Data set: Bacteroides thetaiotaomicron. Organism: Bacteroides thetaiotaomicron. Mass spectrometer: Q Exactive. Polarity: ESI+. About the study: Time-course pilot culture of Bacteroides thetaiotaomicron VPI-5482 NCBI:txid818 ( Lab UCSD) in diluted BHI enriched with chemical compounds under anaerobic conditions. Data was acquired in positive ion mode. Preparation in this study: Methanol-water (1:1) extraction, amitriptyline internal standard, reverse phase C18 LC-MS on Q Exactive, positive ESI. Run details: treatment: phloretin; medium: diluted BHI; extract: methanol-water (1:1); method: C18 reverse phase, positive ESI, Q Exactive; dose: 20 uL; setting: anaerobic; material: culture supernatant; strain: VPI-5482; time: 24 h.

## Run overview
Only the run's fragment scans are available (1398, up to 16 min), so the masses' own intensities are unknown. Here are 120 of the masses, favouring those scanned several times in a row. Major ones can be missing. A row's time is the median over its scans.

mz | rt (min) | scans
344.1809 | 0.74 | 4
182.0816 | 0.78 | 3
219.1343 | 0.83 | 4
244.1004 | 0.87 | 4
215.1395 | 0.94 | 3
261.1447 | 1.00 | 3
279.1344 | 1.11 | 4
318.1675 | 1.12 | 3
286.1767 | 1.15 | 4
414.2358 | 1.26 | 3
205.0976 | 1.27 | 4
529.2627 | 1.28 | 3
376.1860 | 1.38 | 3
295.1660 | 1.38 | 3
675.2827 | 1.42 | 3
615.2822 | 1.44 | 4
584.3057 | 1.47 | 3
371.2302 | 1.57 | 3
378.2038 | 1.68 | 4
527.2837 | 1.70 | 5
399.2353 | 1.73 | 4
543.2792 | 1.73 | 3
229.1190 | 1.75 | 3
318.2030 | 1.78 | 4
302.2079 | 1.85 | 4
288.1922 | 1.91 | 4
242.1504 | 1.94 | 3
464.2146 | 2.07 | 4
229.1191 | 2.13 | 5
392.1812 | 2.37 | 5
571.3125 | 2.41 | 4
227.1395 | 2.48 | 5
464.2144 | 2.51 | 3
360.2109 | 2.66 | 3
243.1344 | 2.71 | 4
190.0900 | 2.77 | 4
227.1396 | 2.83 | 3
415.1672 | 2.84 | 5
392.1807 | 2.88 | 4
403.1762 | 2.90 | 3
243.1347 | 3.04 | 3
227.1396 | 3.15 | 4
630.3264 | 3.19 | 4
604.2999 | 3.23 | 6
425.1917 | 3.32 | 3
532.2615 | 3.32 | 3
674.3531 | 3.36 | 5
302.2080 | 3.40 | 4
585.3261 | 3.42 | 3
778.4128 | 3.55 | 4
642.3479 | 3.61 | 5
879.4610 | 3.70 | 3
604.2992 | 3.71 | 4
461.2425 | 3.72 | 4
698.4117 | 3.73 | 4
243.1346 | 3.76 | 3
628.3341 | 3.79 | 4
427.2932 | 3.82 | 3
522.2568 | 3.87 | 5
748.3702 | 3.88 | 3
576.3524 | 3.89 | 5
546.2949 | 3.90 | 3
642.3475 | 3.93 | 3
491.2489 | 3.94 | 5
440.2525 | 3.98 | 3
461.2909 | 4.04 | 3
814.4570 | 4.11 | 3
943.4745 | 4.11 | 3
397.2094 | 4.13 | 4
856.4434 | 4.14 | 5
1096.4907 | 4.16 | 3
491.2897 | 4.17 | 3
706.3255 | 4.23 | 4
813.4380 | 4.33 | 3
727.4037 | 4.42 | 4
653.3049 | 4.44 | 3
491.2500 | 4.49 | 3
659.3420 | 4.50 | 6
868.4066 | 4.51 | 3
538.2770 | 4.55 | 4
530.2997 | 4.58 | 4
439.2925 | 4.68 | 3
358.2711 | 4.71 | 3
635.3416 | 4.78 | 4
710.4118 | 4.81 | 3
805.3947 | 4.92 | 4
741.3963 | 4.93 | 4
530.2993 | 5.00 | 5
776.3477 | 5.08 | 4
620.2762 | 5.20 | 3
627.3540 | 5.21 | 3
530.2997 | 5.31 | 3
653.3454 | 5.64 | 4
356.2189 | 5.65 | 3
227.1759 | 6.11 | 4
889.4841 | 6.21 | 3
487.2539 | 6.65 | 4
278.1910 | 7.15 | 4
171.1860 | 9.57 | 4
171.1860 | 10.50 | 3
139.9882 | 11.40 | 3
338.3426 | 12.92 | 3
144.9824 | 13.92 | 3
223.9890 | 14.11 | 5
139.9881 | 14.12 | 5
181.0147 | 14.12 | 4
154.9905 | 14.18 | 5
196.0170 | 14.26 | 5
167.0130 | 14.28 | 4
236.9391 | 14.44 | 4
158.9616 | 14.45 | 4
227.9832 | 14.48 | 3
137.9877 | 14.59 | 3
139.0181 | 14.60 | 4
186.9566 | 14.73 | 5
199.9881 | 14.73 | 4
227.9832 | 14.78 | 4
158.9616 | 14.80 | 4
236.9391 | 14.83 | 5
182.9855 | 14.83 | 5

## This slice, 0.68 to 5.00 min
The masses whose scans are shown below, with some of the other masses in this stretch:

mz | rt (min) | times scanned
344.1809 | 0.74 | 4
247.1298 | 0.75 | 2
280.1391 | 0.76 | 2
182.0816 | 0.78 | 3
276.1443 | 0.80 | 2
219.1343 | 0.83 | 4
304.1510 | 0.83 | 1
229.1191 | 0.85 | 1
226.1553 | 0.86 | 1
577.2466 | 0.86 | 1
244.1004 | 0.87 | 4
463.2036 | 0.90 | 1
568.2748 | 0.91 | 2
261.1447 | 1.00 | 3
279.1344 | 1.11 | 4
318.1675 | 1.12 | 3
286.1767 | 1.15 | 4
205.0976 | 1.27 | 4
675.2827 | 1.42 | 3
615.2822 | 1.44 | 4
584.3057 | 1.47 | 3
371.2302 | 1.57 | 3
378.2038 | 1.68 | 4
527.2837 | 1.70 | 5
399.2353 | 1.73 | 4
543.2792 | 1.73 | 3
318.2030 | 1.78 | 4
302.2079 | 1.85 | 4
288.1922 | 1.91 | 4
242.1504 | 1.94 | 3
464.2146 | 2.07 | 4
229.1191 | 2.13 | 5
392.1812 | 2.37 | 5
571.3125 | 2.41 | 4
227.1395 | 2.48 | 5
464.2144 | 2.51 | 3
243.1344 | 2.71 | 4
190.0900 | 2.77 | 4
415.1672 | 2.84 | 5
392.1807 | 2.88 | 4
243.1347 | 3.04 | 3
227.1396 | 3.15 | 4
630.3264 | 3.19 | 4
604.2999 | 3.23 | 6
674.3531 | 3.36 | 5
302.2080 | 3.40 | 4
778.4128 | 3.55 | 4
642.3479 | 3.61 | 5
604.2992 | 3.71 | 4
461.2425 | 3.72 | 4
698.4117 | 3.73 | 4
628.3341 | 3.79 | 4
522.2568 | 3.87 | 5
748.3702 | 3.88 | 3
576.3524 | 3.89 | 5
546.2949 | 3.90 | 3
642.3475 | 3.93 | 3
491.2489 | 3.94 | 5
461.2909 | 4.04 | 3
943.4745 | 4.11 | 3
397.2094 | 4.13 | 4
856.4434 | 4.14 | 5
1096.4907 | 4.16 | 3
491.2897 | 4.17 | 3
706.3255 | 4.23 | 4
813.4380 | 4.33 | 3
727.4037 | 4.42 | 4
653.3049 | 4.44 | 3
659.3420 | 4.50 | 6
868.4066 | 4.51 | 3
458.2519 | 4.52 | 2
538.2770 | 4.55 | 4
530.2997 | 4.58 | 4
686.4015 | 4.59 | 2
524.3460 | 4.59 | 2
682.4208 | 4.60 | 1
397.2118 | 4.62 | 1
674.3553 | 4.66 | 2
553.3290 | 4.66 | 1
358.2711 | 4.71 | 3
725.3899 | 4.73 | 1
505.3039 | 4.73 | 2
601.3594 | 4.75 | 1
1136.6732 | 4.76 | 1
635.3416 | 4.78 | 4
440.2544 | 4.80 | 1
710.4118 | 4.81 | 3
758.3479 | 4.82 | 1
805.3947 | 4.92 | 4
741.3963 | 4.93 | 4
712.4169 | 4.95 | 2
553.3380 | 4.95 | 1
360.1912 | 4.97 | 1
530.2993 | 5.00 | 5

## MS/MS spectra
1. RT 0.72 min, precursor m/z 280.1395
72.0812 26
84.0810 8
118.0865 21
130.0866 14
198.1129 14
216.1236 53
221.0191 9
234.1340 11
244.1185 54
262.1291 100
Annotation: Level 3: related to the [M+H]+ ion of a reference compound, CC(C)(C)C(N)C(=O)OCC(=O)C(O)C(O)C(O)CO, with -CH2 (-14.0157 Da). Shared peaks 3, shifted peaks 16. Formula C11H21NO7, [M+H]+. The formula is firmer than the structure.
Peak formulas, by exact mass: 262.1291: C11H20NO6+ (H2O lost); 244.1185: C11H18NO5+ (2 H2O lost); 234.1340: C10H20NO5+ (CH2O2 lost); 216.1236: C10H18NO4+ (CH2O2 + H2O lost); 198.1129: C10H16NO3+; 130.0866: C6H12NO2+; 118.0865: C5H12NO2+; 84.0810: C5H10N+; 72.0812: C4H10N+

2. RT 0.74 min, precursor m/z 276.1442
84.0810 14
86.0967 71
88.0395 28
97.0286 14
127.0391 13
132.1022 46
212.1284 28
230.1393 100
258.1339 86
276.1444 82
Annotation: Best ion formula, uncertain: C12H22NO6+. Estimated probability 0.80.
Peak formulas, by exact mass: 276.1444: C12H22NO6+ (precursor); 258.1339: C12H20NO5+ (H2O lost); 230.1393: C11H20NO4+ (CH2O2 lost); 212.1284: C11H18NO3+ (CH2O2 + H2O lost); 132.1022: C6H14NO2+; 127.0391: C6H7O3+; 97.0286: C5H5O2+; 88.0395: C3H6NO2+; 86.0967: C5H12N+; 84.0810: C5H10N+

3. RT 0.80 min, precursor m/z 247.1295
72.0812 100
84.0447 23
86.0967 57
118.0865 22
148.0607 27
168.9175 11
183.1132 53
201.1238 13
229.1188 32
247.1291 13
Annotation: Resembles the [M+H]+ spectrum of Pyroglutamylvaline (CC(C)C(NC(=O)C1CCC(=O)N1)C(=O)O, m/z 229.1183); the precursor differs by +H2O. (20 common, 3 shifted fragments) Ion formula C10H19N2O5+. Treat the relationship as a lead only.
Peak formulas, by exact mass: 247.1291: C10H19N2O5+ (precursor); 229.1188: C10H17N2O4+ (H2O lost); 201.1238: C9H17N2O3+ (CH2O2 lost); 183.1132: C9H15N2O2+ (CH2O2 + H2O lost); 118.0865: C5H12NO2+; 86.0967: C5H12N+; 84.0447: C4H6NO+; 72.0812: C4H10N+

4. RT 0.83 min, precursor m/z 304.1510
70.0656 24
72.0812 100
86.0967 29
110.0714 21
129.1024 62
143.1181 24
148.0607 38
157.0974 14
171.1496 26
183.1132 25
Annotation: Likely formula C12H21N3O6 ([M+H]+, ion C12H22N3O6+). Estimated probability 0.99.
Peak formulas, by exact mass: 183.1132: C9H15N2O2+; 171.1496: C9H19N2O+; 157.0974: C7H13N2O2+; 148.0607: C5H10NO4+; 143.1181: C7H15N2O+; 129.1024: C6H13N2O+; 110.0714: C5H8N3+; 86.0967: C5H12N+; 72.0812: C4H10N+; 70.0656: C4H8N+
Structure candidates for C12H21N3O6 [M+H]+, most likely first: Val-Gly-Glu, CC(C)C(N)C(=O)NCC(=O)NC(CCC(=O)O)C(=O)O (43%); Gly-Val-Glu, CC(C)C(NC(=O)CN)C(=O)NC(CCC(=O)O)C(=O)O (3%); other (54%)

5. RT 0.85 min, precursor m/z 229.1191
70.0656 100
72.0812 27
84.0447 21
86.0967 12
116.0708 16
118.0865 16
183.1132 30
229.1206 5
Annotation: Composition C10H17N2O4+; not identified further. Estimated probability 1.00. Class: Carboxylic acids and derivatives.
Peak formulas, by exact mass: 229.1206: C10H17N2O4+ (precursor); 183.1132: C9H15N2O2+ (CH2O2 lost); 118.0865: C5H12NO2+; 116.0708: C5H10NO2+; 86.0967: C5H12N+; 84.0447: C4H6NO+; 72.0812: C4H10N+; 70.0656: C4H8N+

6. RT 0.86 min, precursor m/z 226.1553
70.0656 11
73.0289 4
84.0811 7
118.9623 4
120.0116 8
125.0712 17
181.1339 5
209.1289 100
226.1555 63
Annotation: Best ion formula, uncertain: C11H20N3O2+. Estimated probability 0.74.
Peak formulas, by exact mass: 226.1555: C11H20N3O2+ (precursor); 209.1289: C11H17N2O2+ (NH3 lost); 181.1339: C10H17N2O+ (CH3NO lost); 125.0712: C6H9N2O+; 84.0811: C5H10N+; 73.0289: C3H5O2+; 70.0656: C4H8N+
Structure candidates for C11H19N3O2 [M+H]+, most likely first: NCCCCC1NC(=O)C2CCCN2C1=O (24%); other (76%)

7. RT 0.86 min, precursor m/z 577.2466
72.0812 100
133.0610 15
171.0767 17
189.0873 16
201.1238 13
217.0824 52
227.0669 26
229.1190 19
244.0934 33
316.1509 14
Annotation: Likely formula C22H36N6O12 ([M+H]+, ion C22H37N6O12+). Estimated probability 0.91. Class: Carboxylic acids and derivatives.
Peak formulas, by exact mass: 316.1509: C13H22N3O6+; 244.0934: C9H14N3O5+; 229.1190: C10H17N2O4+; 227.0669: C9H11N2O5+; 217.0824: C8H13N2O5+; 201.1238: C9H17N2O3+; 189.0873: C7H13N2O4+; 171.0767: C7H11N2O3+; 133.0610: C4H9N2O3+; 72.0812: C4H10N+
Structure candidates for C22H36N6O12 [M+H]+, most likely first: CC(C)C(NC(=O)C(CC(=O)O)NC(=O)C(N)C(C)O)C(=O)NC(CCC(=O)O)C(=O)NC(CC(N)=O)C(=O)O (in silico) (10%); other (90%)

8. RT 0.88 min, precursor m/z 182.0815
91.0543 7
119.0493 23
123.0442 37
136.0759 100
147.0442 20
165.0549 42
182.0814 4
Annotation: [M+H]+, C9H11NO3, NC(Cc1ccc(O)cc1)C(=O)O, Tyrosine [level 2] Regioisomers cannot be ruled out by MS2. Belongs to Organic acids and derivatives / Carboxylic acids and derivatives.
Peak formulas, by exact mass: 182.0814: C9H12NO3+ (precursor); 165.0549: C9H9O3+ (NH3 lost); 147.0442: C9H7O2+ (H2O + NH3 lost); 136.0759: C8H10NO+ (CH2O2 lost); 123.0442: C7H7O2+ (C2H5NO lost); 119.0493: C8H7O+ (CH5NO2 lost); 91.0543: C7H7+ (C2H5NO3 lost)

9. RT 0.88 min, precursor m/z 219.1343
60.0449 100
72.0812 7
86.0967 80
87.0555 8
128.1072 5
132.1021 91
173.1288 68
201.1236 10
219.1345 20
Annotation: Serylleucine, C9H18N2O4, [M+H]+, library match (level 2). SMILES CC(C)CC(NC(=O)C(N)CO)C(=O)O No standard was run, so an isomer is possible. (Organic acids and derivatives > Carboxylic acids and derivatives).
Peak formulas, by exact mass: 219.1345: C9H19N2O4+ (precursor); 201.1236: C9H17N2O3+ (H2O lost); 173.1288: C8H17N2O2+ (CH2O2 lost); 132.1021: C6H14NO2+ (C3H5NO2 lost); 128.1072: C7H14NO+ (C2H5NO3 lost); 87.0555: C3H7N2O+; 86.0967: C5H12N+; 72.0812: C4H10N+; 60.0449: C2H6NO+

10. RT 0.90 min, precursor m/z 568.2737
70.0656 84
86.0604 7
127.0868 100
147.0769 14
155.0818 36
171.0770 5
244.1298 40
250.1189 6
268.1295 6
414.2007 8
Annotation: Likely formula C24H37N7O9 ([M+H]+, ion C24H38N7O9+). Estimated probability 0.98. Class: Polypeptides.
Peak formulas, by exact mass: 268.1295: C12H18N3O4+; 250.1189: C12H16N3O3+; 244.1298: C10H18N3O4+; 171.0770: C7H11N2O3+; 155.0818: C7H11N2O2+; 147.0769: C5H11N2O3+; 127.0868: C6H11N2O+; 86.0604: C4H8NO+; 70.0656: C4H8N+
Structure candidates for C24H37N7O9 [M+H]+, most likely first: CC(NC(=O)C1CCCN1C(=O)CNC(=O)C1CC(O)CN1C(=O)C1CCCN1C(=O)CN)C(=O)NCC(=O)O (in silico) (18%); other (82%)

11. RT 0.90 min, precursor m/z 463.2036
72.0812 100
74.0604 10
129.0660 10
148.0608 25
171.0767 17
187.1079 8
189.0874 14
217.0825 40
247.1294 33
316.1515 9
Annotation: Likely formula C18H30N4O10 ([M+H]+, ion C18H31N4O10+). Estimated probability 1.00. Class: Polypeptides.
Peak formulas, by exact mass: 316.1515: C13H22N3O6+; 247.1294: C10H19N2O5+; 217.0825: C8H13N2O5+; 189.0874: C7H13N2O4+; 187.1079: C8H15N2O3+; 171.0767: C7H11N2O3+; 148.0608: C5H10NO4+; 129.0660: C5H9N2O2+; 74.0604: C3H8NO+; 72.0812: C4H10N+
Structure candidates for C18H30N4O10 [M+H]+, most likely first: CC(C)C(NC(=O)C(CC(=O)O)NC(=O)C(N)C(C)O)C(=O)NC(CCC(=O)O)C(=O)O (in silico) (21%); other (79%)

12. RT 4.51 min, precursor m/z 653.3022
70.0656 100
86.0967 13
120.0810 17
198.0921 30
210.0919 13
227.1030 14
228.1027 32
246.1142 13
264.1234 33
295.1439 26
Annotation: Likely formula C30H44N4O12 ([M+H]+, ion C30H45N4O12+). Estimated probability 0.86.
Peak formulas, by exact mass: 295.1439: C18H19N2O2+; 264.1234: C14H18NO4+; 228.1027: C14H14NO2+; 227.1030: C10H15N2O4+; 210.0919: C14H12NO+; 198.0921: C13H12NO+; 120.0810: C8H10N+; 86.0967: C5H12N+; 70.0656: C4H8N+
Structure candidates for C30H44N4O12 [M+H]+, most likely first: CC(C)C(NC(=O)C(CCC(=O)O)NC(=O)C1CCCN1C(=O)C(Cc1ccccc1)NCC(=O)C(O)C(O)C(O)CO)C(=O)O (in silico) (12%); other (88%)

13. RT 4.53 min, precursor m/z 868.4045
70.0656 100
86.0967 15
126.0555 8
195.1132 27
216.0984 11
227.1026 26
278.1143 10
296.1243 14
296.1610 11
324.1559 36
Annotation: Likely formula C37H57N9O15 ([M+H]+, ion C37H58N9O15+). Estimated probability 0.86. Class: Polypeptides.
Peak formulas, by exact mass: 324.1559: C15H22N3O5+; 296.1610: C14H22N3O4+; 296.1243: C13H18N3O5+; 278.1143: C13H16N3O4+; 227.1026: C10H15N2O4+; 216.0984: C8H14N3O4+; 195.1132: C10H15N2O2+; 126.0555: C6H8NO2+; 86.0967: C5H12N+; 70.0656: C4H8N+

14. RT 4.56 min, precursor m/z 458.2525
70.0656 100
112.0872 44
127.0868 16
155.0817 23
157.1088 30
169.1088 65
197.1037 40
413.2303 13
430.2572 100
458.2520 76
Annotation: Best ion formula, uncertain: C22H32N7O4+. Estimated probability 0.80. Class: Carboxylic acids and derivatives.
Peak formulas, by exact mass: 458.2520: C22H32N7O4+ (precursor); 430.2572: C21H32N7O3+ (CO lost); 413.2303: C21H29N6O3+ (CH3NO lost); 197.1037: C8H13N4O2+; 169.1088: C7H13N4O+; 157.1088: C6H13N4O+; 155.0817: C7H11N2O2+; 127.0868: C6H11N2O+; 112.0872: C5H10N3+; 70.0656: C4H8N+
Structure candidates for C22H31N7O4 [M+H]+, most likely first: N=C(N)NCCCC1NC(=O)CNC(=O)C2CCCN2C(=O)C(Cc2ccccc2)NC1=O (in silico) (8%); N=C(N)NCCCC1NC(=O)C(Cc2ccccc2)NC(=O)C2CCCN2C(=O)CNC1=O (in silico) (4%); other (88%)

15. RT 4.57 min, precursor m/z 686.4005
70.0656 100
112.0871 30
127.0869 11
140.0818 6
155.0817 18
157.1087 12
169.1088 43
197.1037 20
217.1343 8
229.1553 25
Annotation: [M+H]+ of C33H51N9O7; a weak lead is CCC(C)C(NC(=O)C1CCCN1C(=O)C(Cc1ccccc1)NC(=O)C1CCCN1C(=O)CNC(=O)C(N)CCCNC(=N)N)C(=O)O or something close to it. Estimated probability 0.60. Class: Polypeptides.
Peak formulas, by exact mass: 229.1553: C11H21N2O3+; 217.1343: C13H17N2O+; 197.1037: C8H13N4O2+; 169.1088: C7H13N4O+; 157.1087: C6H13N4O+; 155.0817: C7H11N2O2+; 140.0818: C6H10N3O+; 127.0869: C6H11N2O+; 112.0871: C5H10N3+; 70.0656: C4H8N+

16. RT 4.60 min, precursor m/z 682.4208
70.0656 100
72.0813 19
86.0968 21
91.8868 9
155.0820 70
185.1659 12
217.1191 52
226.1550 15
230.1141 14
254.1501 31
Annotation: Small ions: 155.0820 C7H11N2O2+, 86.0968 C5H12N+, 72.0813 C4H10N+, 70.0656 C4H8N+. Often a marker: 86.0968 (leucine or isoleucine immonium), 70.0656 (proline immonium); isomers are possible. No confident formula. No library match.

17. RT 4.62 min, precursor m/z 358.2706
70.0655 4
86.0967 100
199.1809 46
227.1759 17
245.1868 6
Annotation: Likely formula C18H35N3O4 ([M+H]+, ion C18H36N3O4+). Estimated probability 0.99.
Peak formulas, by exact mass: 245.1868: C12H25N2O3+; 227.1759: C12H23N2O2+; 199.1809: C11H23N2O+; 86.0967: C5H12N+; 70.0655: C4H8N+
Structure candidates for C18H35N3O4 [M+H]+, most likely first: Leu-leu-leu, CC(C)CC(N)C(=O)NC(CC(C)C)C(=O)NC(CC(C)C)C(=O)O (15%); Ile-Ile-Ile, CCC(C)C(N)C(=O)NC(C(=O)NC(C(=O)O)C(C)CC)C(C)CC (4%); other (81%)

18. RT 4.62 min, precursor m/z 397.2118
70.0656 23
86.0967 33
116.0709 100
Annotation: Small ions: 116.0709 C5H10NO2+, 86.0967 C5H12N+, 70.0656 C4H8N+. Often a marker: 86.0967 (leucine or isoleucine immonium), 70.0656 (proline immonium); isomers are possible. Candidate ion formulas, none certain: C23H29N2O4+, score 0.15. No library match.

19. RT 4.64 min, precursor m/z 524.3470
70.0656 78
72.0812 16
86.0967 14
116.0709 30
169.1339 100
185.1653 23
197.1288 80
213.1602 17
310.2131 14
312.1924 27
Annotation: [M+H]+ of C26H45N5O6; a weak lead is CC(C)CC(NC(=O)C(N)C(C)C)C(=O)N1CCCC1C(=O)NC(C(=O)N1CCCC1C(=O)O)C(C)C or something close to it. Estimated probability 0.61. Class: Polypeptides.
Peak formulas, by exact mass: 312.1924: C15H26N3O4+; 310.2131: C16H28N3O3+; 213.1602: C11H21N2O2+; 197.1288: C10H17N2O2+; 185.1653: C10H21N2O+; 169.1339: C9H17N2O+; 116.0709: C5H10NO2+; 86.0967: C5H12N+; 72.0812: C4H10N+; 70.0656: C4H8N+

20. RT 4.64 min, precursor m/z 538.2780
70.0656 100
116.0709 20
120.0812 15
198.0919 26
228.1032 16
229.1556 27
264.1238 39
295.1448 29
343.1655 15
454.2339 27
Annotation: Best ion formula, uncertain: C26H40N3O9+. Estimated probability 0.58.
Peak formulas, by exact mass: 454.2339: C25H32N3O5+; 343.1655: C19H23N2O4+; 295.1448: C18H19N2O2+; 264.1238: C14H18NO4+; 229.1556: C11H21N2O3+; 228.1032: C14H14NO2+; 198.0919: C13H12NO+; 120.0812: C8H10N+; 116.0709: C5H10NO2+; 70.0656: C4H8N+
Structure candidates for C26H39N3O9 [M+H]+, most likely first: CC(C)CC(NC(=O)C1CCCN1C(=O)C(Cc1ccccc1)NCC(=O)C(O)C(O)C(O)CO)C(=O)O (in silico) (6%); CCC(C)C(NC(=O)C1CCCN1C(=O)C(Cc1ccccc1)NCC(=O)C(O)C(O)C(O)CO)C(=O)O (in silico) (5%); other (89%)

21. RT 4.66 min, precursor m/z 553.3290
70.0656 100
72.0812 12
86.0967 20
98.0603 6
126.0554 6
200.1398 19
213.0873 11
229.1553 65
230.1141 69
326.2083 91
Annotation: Small ions: 126.0554 C6H8NO2+, 98.0603 C5H8NO+, 86.0967 C5H12N+, 72.0812 C4H10N+, 70.0656 C4H8N+. Often a marker: 86.0967 (leucine or isoleucine immonium), 70.0656 (proline immonium); isomers are possible. No confident formula. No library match.

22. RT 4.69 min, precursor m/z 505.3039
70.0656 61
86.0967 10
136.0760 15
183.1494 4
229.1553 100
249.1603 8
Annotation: [M+H]+ of C26H40N4O6; a weak lead is CCC(C)C(NC(=O)C1CCCN1C(=O)C(NC(=O)C(N)Cc1ccc(O)cc1)C(C)CC)C(=O)O or something close to it. Estimated probability 0.53.
Peak formulas, by exact mass: 249.1603: C14H21N2O2+; 229.1553: C11H21N2O3+; 183.1494: C10H19N2O+; 136.0760: C8H10NO+; 86.0967: C5H12N+; 70.0656: C4H8N+

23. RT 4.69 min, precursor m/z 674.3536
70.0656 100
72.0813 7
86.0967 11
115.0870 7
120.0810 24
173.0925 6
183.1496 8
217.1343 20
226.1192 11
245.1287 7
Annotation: [M+H]+ of C32H47N7O9; a weak lead is CC(C)C(NC(=O)C(CO)NC(=O)C(CCC(N)=O)NC(=O)C1CCCN1C(=O)C1CCCN1C(=O)C(N)Cc1ccccc1)C(=O)O or something close to it. Estimated probability 0.68. Class: Polypeptides.
Peak formulas, by exact mass: 245.1287: C14H17N2O2+; 226.1192: C10H16N3O3+; 217.1343: C13H17N2O+; 183.1496: C10H19N2O+; 173.0925: C7H13N2O3+; 120.0810: C8H10N+; 115.0870: C5H11N2O+; 86.0967: C5H12N+; 72.0813: C4H10N+; 70.0656: C4H8N+

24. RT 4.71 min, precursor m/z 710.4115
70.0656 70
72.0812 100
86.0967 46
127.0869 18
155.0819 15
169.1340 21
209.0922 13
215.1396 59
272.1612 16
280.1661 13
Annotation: [M+H]+ of C33H55N7O10; probably CC(C)CC(NC(=O)C(NC(=O)C1CCCN1C(=O)C(N)CCC(=O)O)C(C)C)C(=O)NCC(=O)N1CCCC1C(=O)NC(C(=O)O)C(C)C or a near isomer. Estimated probability 0.74.
Peak formulas, by exact mass: 280.1661: C14H22N3O3+; 272.1612: C12H22N3O4+; 215.1396: C10H19N2O3+; 209.0922: C10H13N2O3+; 169.1340: C9H17N2O+; 155.0819: C7H11N2O2+; 127.0869: C6H11N2O+; 86.0967: C5H12N+; 72.0812: C4H10N+; 70.0656: C4H8N+

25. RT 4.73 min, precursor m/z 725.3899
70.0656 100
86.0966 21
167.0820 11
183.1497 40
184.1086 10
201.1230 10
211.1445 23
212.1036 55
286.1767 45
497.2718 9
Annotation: Small ions: 167.0820 C8H11N2O2+, 86.0966 C5H12N+, 70.0656 C4H8N+. Often a marker: 86.0966 (leucine or isoleucine immonium), 70.0656 (proline immonium); isomers are possible. No confident formula. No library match.

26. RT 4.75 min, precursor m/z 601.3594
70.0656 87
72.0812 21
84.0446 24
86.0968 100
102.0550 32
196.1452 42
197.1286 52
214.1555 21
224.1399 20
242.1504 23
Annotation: Best ion formula, uncertain: C27H49N6O9+. A better scan would help confirm this. Estimated probability 0.67.
Peak formulas, by exact mass: 242.1504: C11H20N3O3+; 224.1399: C11H18N3O2+; 214.1555: C10H20N3O2+; 197.1286: C10H17N2O2+; 196.1452: C10H18N3O+; 102.0550: C4H8NO2+; 86.0968: C5H12N+; 84.0446: C4H6NO+; 72.0812: C4H10N+; 70.0656: C4H8N+

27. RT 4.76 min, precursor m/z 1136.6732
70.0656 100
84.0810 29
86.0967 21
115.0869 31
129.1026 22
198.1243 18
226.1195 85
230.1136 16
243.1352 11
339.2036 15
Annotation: Small ions: 129.1026 C6H13N2O+, 115.0869 C5H11N2O+, 86.0967 C5H12N+, 84.0810 C5H10N+, 70.0656 C4H8N+. Often a marker: 86.0967 (leucine or isoleucine immonium), 84.0810 (lysine or pipecolate immonium), 70.0656 (proline immonium); isomers are possible. No confident formula. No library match.

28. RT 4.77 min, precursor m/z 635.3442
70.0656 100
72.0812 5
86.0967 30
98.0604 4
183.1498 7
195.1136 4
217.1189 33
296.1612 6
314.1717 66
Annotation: Best ion formula, uncertain: C30H47N6O9+. Estimated probability 0.89.
Peak formulas, by exact mass: 314.1717: C14H24N3O5+; 296.1612: C14H22N3O4+; 217.1189: C9H17N2O4+; 195.1136: C10H15N2O2+; 183.1498: C10H19N2O+; 98.0604: C5H8NO+; 86.0967: C5H12N+; 72.0812: C4H10N+; 70.0656: C4H8N+

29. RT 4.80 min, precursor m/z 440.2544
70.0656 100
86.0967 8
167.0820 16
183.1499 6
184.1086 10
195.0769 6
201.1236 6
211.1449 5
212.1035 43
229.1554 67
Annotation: Small ions: 167.0820 C8H11N2O2+, 86.0967 C5H12N+, 70.0656 C4H8N+. Often a marker: 70.0656 (proline immonium); isomers are possible. No confident formula. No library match.

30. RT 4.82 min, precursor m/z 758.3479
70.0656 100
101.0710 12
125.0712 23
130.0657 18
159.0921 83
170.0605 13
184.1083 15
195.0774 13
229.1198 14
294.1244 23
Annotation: Best ion formula, uncertain: C34H48N9O11+. Estimated probability 0.75.
Peak formulas, by exact mass: 294.1244: C17H16N3O2+; 229.1198: C11H13N6+; 195.0774: C9H11N2O3+; 184.1083: C8H14N3O2+; 170.0605: C11H8NO+; 159.0921: C10H11N2+; 130.0657: C9H8N+; 125.0712: C6H9N2O+; 101.0710: C4H9N2O+; 70.0656: C4H8N+

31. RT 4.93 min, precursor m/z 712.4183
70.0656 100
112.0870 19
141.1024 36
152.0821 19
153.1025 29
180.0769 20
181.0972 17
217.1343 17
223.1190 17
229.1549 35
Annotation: Small ions: 153.1025 C8H13N2O+, 152.0821 C7H10N3O+, 141.1024 C7H13N2O+, 112.0870 C5H10N3+, 70.0656 C4H8N+. Often a marker: 70.0656 (proline immonium); isomers are possible. No confident formula. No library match.

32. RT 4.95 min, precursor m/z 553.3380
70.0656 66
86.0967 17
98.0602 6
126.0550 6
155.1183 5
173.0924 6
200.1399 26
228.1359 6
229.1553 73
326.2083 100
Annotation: Small ions: 173.0924 C7H13N2O3+, 126.0550 C6H8NO2+, 98.0602 C5H8NO+, 86.0967 C5H12N+, 70.0656 C4H8N+. Often a marker: 86.0967 (leucine or isoleucine immonium), 70.0656 (proline immonium); isomers are possible. No confident formula. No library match.

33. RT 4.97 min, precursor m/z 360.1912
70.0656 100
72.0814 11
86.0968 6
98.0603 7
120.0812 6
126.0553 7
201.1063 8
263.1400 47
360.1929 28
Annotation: [M+H]+ of C19H25N3O4; a weak lead is Pro-Pro-Phe, O=C(O)C(Cc1ccccc1)NC(=O)C1CCCN1C(=O)C1CCCN1 or something close to it. Estimated probability 0.55. Class: Polypeptides.
Peak formulas, by exact mass: 360.1929: C19H26N3O4+ (precursor); 263.1400: C14H19N2O3+ (C5H7NO lost); 126.0553: C6H8NO2+; 120.0812: C8H10N+; 98.0603: C5H8NO+; 86.0968: C5H12N+; 72.0814: C4H10N+; 70.0656: C4H8N+

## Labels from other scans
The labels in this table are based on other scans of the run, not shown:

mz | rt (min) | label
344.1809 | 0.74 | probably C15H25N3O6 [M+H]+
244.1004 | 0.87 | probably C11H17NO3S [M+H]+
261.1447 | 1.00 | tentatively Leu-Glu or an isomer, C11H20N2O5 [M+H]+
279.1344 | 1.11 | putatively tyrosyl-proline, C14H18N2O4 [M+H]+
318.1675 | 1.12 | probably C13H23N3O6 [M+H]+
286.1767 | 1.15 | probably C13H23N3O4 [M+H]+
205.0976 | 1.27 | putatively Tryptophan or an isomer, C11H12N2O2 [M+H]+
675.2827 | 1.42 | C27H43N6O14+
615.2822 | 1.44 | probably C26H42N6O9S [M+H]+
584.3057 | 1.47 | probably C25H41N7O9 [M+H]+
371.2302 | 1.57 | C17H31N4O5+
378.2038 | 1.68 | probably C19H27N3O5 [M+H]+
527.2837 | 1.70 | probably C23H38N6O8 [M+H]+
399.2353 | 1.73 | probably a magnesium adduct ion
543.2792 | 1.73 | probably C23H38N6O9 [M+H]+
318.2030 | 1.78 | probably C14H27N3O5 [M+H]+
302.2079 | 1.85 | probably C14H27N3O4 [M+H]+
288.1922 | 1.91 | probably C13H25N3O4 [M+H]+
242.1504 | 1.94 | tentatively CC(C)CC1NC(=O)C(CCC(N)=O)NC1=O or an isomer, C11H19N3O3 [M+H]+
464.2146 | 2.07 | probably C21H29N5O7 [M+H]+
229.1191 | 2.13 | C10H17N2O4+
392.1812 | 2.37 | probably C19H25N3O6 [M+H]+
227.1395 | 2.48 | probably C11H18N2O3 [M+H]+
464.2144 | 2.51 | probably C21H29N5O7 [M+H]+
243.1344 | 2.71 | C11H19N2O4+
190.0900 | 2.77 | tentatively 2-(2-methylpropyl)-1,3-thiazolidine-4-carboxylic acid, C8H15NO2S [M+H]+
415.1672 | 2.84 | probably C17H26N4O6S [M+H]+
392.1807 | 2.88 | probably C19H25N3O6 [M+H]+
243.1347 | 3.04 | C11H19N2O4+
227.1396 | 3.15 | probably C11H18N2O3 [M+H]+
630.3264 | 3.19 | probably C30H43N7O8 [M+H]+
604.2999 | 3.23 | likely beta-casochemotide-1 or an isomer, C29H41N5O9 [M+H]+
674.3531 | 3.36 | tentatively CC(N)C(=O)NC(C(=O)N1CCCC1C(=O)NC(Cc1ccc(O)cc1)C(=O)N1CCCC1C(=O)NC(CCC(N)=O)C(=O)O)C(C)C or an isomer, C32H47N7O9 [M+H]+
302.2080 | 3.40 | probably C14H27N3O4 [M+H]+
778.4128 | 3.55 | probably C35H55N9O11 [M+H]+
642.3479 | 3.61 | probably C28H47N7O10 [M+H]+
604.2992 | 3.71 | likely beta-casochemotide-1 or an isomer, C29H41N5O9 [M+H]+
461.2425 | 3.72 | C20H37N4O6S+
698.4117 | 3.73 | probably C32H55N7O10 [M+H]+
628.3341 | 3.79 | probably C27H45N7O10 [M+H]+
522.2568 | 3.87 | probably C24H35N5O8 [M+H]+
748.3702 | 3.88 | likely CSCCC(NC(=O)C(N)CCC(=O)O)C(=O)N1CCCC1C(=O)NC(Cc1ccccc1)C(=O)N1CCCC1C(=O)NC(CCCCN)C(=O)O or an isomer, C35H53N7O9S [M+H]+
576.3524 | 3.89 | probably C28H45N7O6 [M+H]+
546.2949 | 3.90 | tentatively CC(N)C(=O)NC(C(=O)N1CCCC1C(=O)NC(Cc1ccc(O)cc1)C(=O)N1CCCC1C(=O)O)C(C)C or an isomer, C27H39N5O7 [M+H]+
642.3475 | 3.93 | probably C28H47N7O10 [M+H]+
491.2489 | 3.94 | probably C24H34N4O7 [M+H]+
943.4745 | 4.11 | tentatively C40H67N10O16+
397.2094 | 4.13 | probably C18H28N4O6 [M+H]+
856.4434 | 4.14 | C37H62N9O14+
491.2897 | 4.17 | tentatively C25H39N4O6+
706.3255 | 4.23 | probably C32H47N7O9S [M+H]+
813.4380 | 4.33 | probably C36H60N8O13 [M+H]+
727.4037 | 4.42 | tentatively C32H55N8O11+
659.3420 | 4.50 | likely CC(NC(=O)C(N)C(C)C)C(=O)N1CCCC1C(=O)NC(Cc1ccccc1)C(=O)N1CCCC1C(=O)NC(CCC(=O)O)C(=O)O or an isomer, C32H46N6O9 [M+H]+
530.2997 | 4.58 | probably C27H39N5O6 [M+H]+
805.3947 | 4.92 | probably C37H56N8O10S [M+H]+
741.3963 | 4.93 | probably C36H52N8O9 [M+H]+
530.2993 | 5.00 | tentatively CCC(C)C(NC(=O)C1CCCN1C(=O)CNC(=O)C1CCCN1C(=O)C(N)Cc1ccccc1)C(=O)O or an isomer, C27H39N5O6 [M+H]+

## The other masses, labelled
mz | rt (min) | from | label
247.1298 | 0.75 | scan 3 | C10H19N2O5+
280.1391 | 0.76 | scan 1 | probably C11H21NO7 [M+H]+
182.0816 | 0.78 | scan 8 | putatively Tyrosine, C9H11NO3 [M+H]+
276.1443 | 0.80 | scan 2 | tentatively C12H22NO6+
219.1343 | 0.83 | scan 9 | putatively Serylleucine or an isomer, C9H18N2O4 [M+H]+
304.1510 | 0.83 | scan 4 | probably C12H21N3O6 [M+H]+
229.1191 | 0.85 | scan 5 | C10H17N2O4+
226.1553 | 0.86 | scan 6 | tentatively C11H20N3O2+
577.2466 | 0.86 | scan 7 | probably C22H36N6O12 [M+H]+
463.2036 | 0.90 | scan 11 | probably C18H30N4O10 [M+H]+
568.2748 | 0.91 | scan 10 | probably C24H37N7O9 [M+H]+
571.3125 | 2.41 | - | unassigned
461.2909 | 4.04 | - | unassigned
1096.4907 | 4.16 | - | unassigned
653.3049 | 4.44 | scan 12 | probably C30H44N4O12 [M+H]+
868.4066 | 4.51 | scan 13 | probably C37H57N9O15 [M+H]+
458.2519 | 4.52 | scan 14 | tentatively C22H32N7O4+
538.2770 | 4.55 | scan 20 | tentatively C26H40N3O9+
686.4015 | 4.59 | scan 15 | tentatively CCC(C)C(NC(=O)C1CCCN1C(=O)C(Cc1ccccc1)NC(=O)C1CCCN1C(=O)CNC(=O)C(N)CCCNC(=N)N)C(=O)O or an isomer, C33H51N9O7 [M+H]+
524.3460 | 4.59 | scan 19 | tentatively CC(C)CC(NC(=O)C(N)C(C)C)C(=O)N1CCCC1C(=O)NC(C(=O)N1CCCC1C(=O)O)C(C)C or an isomer, C26H45N5O6 [M+H]+
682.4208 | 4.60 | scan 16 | unassigned
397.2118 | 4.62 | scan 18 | unassigned
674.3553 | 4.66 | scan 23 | tentatively CC(C)C(NC(=O)C(CO)NC(=O)C(CCC(N)=O)NC(=O)C1CCCN1C(=O)C1CCCN1C(=O)C(N)Cc1ccccc1)C(=O)O or an isomer, C32H47N7O9 [M+H]+
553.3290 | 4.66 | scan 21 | unassigned
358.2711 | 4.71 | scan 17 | probably C18H35N3O4 [M+H]+
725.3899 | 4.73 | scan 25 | unassigned
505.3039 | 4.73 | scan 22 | tentatively CCC(C)C(NC(=O)C1CCCN1C(=O)C(NC(=O)C(N)Cc1ccc(O)cc1)C(C)CC)C(=O)O or an isomer, C26H40N4O6 [M+H]+
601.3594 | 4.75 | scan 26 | tentatively C27H49N6O9+
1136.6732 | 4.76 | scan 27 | unassigned
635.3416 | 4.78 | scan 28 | tentatively C30H47N6O9+
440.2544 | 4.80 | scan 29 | unassigned
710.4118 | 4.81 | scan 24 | likely CC(C)CC(NC(=O)C(NC(=O)C1CCCN1C(=O)C(N)CCC(=O)O)C(C)C)C(=O)NCC(=O)N1CCCC1C(=O)NC(C(=O)O)C(C)C or an isomer, C33H55N7O10 [M+H]+
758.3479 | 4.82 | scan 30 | tentatively C34H48N9O11+
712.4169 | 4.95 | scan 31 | unassigned
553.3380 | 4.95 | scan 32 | unassigned
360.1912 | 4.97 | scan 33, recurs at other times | tentatively Pro-Pro-Phe or an isomer, C19H25N3O4 [M+H]+ (perhaps background, or a peak's tail)